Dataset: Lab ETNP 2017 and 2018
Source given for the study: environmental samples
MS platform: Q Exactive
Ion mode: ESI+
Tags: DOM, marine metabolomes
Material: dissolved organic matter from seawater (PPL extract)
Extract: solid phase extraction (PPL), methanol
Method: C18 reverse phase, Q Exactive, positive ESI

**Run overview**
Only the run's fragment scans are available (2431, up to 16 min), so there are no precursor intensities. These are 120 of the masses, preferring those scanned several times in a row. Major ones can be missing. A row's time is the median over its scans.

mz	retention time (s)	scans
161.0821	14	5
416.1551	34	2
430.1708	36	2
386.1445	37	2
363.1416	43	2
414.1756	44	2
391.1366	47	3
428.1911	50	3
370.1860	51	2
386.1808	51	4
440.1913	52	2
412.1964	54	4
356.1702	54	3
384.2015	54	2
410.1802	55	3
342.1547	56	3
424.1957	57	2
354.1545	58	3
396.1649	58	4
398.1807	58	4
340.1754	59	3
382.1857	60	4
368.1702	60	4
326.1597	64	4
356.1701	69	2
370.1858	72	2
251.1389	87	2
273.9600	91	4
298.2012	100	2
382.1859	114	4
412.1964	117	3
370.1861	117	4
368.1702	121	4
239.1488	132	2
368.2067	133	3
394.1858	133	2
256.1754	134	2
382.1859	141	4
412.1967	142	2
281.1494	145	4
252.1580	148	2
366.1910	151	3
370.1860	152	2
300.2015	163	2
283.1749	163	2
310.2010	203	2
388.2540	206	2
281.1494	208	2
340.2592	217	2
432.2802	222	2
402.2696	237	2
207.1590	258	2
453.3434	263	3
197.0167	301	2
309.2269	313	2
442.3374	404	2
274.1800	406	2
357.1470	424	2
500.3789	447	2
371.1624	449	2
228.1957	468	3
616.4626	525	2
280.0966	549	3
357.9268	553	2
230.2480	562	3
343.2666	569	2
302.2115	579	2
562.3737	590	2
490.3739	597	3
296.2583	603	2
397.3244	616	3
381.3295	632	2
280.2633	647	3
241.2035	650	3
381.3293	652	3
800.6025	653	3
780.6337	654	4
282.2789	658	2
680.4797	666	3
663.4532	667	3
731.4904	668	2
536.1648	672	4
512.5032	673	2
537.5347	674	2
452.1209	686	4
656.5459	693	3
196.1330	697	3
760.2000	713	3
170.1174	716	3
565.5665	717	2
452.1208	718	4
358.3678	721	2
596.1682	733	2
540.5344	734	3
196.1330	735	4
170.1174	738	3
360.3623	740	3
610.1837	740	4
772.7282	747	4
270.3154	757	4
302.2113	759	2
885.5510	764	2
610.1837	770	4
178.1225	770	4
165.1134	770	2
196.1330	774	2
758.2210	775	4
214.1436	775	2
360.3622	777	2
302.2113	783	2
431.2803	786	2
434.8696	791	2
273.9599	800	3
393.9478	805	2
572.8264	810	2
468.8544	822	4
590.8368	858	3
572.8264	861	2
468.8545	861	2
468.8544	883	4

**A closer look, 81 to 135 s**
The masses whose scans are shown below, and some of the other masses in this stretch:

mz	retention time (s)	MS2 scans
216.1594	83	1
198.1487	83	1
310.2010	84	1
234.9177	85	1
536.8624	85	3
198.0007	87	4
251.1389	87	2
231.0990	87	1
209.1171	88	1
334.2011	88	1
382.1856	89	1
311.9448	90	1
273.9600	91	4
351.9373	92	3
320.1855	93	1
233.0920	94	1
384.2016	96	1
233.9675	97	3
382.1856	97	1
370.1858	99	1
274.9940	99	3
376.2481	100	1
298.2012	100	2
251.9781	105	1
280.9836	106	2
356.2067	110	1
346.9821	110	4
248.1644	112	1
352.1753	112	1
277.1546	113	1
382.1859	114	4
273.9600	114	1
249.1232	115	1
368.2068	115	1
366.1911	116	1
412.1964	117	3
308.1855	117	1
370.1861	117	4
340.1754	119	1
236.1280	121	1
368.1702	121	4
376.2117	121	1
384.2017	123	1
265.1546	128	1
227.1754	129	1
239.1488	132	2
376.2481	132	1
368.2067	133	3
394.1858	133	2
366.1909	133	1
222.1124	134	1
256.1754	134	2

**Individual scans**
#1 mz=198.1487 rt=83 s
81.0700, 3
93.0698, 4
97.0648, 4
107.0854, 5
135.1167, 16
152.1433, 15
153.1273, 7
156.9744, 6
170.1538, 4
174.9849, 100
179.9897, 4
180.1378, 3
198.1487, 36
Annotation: The ion is C11H20NO2+. This ion alone may not settle the call.

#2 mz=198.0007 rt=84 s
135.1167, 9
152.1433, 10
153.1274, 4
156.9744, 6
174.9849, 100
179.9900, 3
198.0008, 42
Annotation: Reads as metal adduct ion.

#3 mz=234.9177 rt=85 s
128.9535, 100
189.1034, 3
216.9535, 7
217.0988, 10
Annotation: Reads as inorganic or metal-containing ion.

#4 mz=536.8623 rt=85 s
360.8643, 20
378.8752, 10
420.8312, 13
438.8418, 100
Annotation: Reads as inorganic or metal-containing ion.

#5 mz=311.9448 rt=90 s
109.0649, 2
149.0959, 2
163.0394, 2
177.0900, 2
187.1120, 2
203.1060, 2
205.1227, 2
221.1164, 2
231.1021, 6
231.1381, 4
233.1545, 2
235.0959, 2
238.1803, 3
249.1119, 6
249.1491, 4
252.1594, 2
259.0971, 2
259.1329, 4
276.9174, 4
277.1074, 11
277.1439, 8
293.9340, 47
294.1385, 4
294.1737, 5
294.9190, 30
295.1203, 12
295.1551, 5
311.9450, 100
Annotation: Mass differences fit NH3 to 294.9190, H2O to 293.9340.

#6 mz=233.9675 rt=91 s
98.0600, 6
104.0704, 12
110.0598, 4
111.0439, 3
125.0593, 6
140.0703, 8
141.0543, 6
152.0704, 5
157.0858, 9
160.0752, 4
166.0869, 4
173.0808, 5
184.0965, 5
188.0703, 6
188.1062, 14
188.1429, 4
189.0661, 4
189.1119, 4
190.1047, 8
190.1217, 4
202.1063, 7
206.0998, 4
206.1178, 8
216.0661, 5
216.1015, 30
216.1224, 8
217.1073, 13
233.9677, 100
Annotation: No confident match or formula.

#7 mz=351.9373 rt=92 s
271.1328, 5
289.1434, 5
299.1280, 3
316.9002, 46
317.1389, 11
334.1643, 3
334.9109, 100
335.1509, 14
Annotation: Mass differences fit NH3 to 334.9109, H2O + NH3 to 316.9002. Formula candidates: C14H8BrClNO3+ 0.13.

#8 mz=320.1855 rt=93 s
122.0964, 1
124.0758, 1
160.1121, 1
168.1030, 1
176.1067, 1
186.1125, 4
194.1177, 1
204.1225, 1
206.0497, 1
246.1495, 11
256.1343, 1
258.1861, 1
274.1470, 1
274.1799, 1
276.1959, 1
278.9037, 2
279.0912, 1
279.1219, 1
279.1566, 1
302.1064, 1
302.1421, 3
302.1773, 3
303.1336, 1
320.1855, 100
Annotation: Tentative composition C18H26NO4+.
Annotated peaks: 320.1855 C18H26NO4+ precursor; 276.1959 C17H26NO2+ loss of CO2; 274.1799 C17H24NO2+ loss of CH2O2; 258.1861 C17H24NO+ loss of CH2O3; 246.1495 C15H20NO2+ loss of C3H6O2; 204.1225 C9H18NO4+; 194.1177 C11H16NO2+; 186.1125 C9H16NO3+; 176.1067 C11H14NO+; 160.1121 C11H14N+; 124.0758 C7H10NO+; 122.0964 C8H12N+
Candidates for C18H25NO4 [M+H]+, with the chance of each: CC1=CC2(CCCCN3C(C4CC(C)C(=O)O4)CCC32)OC1=O (16%); other (84%)

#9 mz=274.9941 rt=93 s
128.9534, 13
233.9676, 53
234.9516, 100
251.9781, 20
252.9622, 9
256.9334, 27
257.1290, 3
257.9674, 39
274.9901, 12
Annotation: Reads as inorganic or metal-containing ion.

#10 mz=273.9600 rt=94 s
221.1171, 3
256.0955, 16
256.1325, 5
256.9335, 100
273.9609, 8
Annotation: Mass differences fit NH3 to 256.9335. Formula candidates: C6H5KNO9+ 0.92. Top candidate: [M+K]+ of C6H5NO9.

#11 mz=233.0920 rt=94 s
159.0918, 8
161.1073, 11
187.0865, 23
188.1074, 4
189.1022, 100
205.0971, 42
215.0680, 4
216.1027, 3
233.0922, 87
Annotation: C12H13N2O3+; most likely C12H12N2O3 as [M+H]+. No structure assigned. Likely class: Diazanaphthalenes.
Annotated peaks: 233.0922 C12H13N2O3+ precursor; 205.0971 C11H13N2O2+ loss of CO; 189.1022 C11H13N2O+ loss of CO2; 187.0865 C11H11N2O+ loss of CH2O2; 161.1073 C10H13N2+ loss of C2O3; 159.0918 C10H11N2+ loss of C2H2O3
Candidates for C12H12N2O3 [M+H]+, with the chance of each: 4,6,7-trimethyl-3-oxoquinoxaline-2-carboxylic acid, Cc1cc2nc(C(=O)O)c(=O)n(C)c2cc1C (16%); 2-(6,7-dimethyl-3-oxo-4H-quinoxalin-2-yl)acetic acid, Cc1cc2nc(CC(=O)O)c(=O)[nH]c2cc1C (7%); other (77%)

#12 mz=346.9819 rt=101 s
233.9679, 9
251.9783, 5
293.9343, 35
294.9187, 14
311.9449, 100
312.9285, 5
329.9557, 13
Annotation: Reads as inorganic or metal-containing ion.

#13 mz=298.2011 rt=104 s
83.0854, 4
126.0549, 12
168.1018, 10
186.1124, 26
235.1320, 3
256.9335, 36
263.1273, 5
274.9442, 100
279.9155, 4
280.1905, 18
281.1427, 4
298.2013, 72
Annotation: Mass differences fit H2O to 280.1905. Low-mass fragments fit 168.1018 C9H14NO2+, 126.0549 C6H8NO2+.

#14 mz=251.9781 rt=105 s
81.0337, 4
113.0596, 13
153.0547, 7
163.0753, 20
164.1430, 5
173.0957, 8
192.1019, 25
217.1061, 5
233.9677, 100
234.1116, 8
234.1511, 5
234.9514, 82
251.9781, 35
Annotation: Reads as inorganic or metal-containing ion.

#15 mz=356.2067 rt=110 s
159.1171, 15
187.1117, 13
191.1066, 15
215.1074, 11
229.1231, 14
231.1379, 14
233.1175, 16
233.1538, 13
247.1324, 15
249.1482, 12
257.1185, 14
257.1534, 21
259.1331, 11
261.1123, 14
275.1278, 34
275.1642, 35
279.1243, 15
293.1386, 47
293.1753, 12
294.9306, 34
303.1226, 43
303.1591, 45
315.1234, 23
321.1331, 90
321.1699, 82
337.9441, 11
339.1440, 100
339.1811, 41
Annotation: Mass differences fit NH3 to 339.1811, H2O + NH3 to 321.1699. Low-mass fragments fit 159.1171 C12H15+.

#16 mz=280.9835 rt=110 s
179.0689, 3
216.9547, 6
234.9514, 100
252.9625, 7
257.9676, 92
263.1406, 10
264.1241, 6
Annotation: Reads as inorganic or metal-containing ion.

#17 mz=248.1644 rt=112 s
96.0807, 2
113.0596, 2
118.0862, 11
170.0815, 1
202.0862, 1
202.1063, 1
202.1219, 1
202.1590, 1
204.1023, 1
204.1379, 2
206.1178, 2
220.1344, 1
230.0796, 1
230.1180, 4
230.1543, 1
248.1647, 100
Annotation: C15H22NO2+; most likely C15H21NO2 as [M+H]+. No structure assigned.
Annotated peaks: 248.1647 C15H22NO2+ precursor; 230.1543 C15H20NO+ loss of H2O; 206.1178 C12H16NO2+ loss of C3H6; 204.1379 C13H18NO+ loss of C2H4O; 204.1023 C12H14NO2+ loss of C3H8; 202.1590 C14H20N+ loss of CH2O2; 202.1219 C13H16NO+ loss of C2H6O; 118.0862 C5H12NO2+; 113.0596 C6H9O2+; 96.0807 C6H10N+

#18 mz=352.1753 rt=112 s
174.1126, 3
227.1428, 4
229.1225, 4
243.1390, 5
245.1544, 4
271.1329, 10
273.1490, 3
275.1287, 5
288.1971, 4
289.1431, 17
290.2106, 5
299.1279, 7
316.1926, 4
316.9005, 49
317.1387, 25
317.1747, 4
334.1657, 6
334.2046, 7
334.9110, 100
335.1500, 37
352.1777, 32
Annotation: C18H26NO6+; most likely C18H22O6 as [M+NH4]+. No structure assigned.

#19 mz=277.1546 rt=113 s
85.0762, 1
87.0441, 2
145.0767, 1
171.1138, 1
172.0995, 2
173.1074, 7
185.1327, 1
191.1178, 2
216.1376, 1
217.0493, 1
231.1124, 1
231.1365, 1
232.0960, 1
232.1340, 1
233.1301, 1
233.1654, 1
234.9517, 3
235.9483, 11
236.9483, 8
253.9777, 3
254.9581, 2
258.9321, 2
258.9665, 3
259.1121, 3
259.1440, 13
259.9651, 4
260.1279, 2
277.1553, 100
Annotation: Tentative composition C15H21N2O3+. This ion alone may not settle the call.

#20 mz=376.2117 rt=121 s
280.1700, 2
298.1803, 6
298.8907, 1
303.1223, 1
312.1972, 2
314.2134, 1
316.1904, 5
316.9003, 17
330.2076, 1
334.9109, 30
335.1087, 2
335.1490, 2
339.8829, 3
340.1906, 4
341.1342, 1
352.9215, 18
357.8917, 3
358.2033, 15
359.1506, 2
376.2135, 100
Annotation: Mass differences fit 2 H2O to 340.1906, C2H4O2 to 316.1904.

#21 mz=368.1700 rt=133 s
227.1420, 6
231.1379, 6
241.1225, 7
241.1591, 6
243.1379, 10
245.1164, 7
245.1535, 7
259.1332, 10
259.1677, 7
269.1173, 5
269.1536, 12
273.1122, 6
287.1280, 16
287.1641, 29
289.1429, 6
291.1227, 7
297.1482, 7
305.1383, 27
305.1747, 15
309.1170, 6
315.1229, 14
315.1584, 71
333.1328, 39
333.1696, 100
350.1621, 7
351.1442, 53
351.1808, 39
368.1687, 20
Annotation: C18H26NO7+; most likely C18H22O7 as [M+NH4]+. No structure assigned.

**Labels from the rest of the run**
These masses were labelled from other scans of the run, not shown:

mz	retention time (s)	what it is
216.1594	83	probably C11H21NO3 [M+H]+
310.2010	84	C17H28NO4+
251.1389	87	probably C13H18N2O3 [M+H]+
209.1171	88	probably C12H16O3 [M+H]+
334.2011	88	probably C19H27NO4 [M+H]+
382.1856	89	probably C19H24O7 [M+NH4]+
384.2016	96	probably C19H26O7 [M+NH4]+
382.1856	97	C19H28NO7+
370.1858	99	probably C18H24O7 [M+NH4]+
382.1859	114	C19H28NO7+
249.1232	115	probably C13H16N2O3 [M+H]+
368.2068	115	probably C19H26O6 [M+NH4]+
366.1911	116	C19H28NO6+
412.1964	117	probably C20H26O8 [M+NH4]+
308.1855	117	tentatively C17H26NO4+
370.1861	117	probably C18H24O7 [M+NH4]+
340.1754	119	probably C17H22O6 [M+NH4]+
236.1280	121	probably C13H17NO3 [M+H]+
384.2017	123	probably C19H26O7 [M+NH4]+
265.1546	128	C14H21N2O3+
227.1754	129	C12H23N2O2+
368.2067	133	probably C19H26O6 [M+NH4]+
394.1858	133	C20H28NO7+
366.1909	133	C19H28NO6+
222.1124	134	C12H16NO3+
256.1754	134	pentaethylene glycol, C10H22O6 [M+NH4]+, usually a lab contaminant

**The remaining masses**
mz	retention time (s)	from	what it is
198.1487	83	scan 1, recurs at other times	probably C11H20NO2+ (perhaps background, or a peak's tail)
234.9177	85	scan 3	probably an inorganic or metal-containing ion
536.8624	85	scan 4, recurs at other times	probably an inorganic or metal-containing ion (perhaps background, or a peak's tail)
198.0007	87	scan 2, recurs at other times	probably a metal adduct ion (perhaps background, or a peak's tail)
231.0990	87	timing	probably [M+Na]+ of the molecule that gives 209.1171 (C12H16O3)
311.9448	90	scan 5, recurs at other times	unknown (perhaps background, or a peak's tail)
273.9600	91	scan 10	unknown
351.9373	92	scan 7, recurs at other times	unknown (perhaps background, or a peak's tail)
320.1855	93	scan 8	tentatively C18H26NO4+
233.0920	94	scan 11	probably C12H12N2O3 [M+H]+
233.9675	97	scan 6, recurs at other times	unknown (perhaps background, or a peak's tail)
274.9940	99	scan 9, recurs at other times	probably an inorganic or metal-containing ion (perhaps background, or a peak's tail)
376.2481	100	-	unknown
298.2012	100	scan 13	unknown
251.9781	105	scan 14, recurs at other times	probably an inorganic or metal-containing ion (perhaps background, or a peak's tail)
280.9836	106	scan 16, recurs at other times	probably an inorganic or metal-containing ion (perhaps background, or a peak's tail)
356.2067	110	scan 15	unknown
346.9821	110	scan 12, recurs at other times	probably an inorganic or metal-containing ion (perhaps background, or a peak's tail)
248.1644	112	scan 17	probably C15H21NO2 [M+H]+
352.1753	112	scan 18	probably C18H22O6 [M+NH4]+
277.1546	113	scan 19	tentatively C15H21N2O3+
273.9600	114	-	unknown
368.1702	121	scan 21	probably C18H22O7 [M+NH4]+
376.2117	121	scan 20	unknown
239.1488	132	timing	probably [M+H]+ of the molecule that gives 256.1754 (pentaethylene glycol), usually a lab contaminant
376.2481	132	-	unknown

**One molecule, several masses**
- At 88 s, 2 masses probably come from one molecule, C12H16O3: 209.1171 [M+H]+ and 231.0990 [M+Na]+.
- At 134 s, 2 masses probably come from one molecule, pentaethylene glycol (C10H22O6), usually a lab contaminant: 256.1754 [M+NH4]+ and 239.1488 [M+H]+.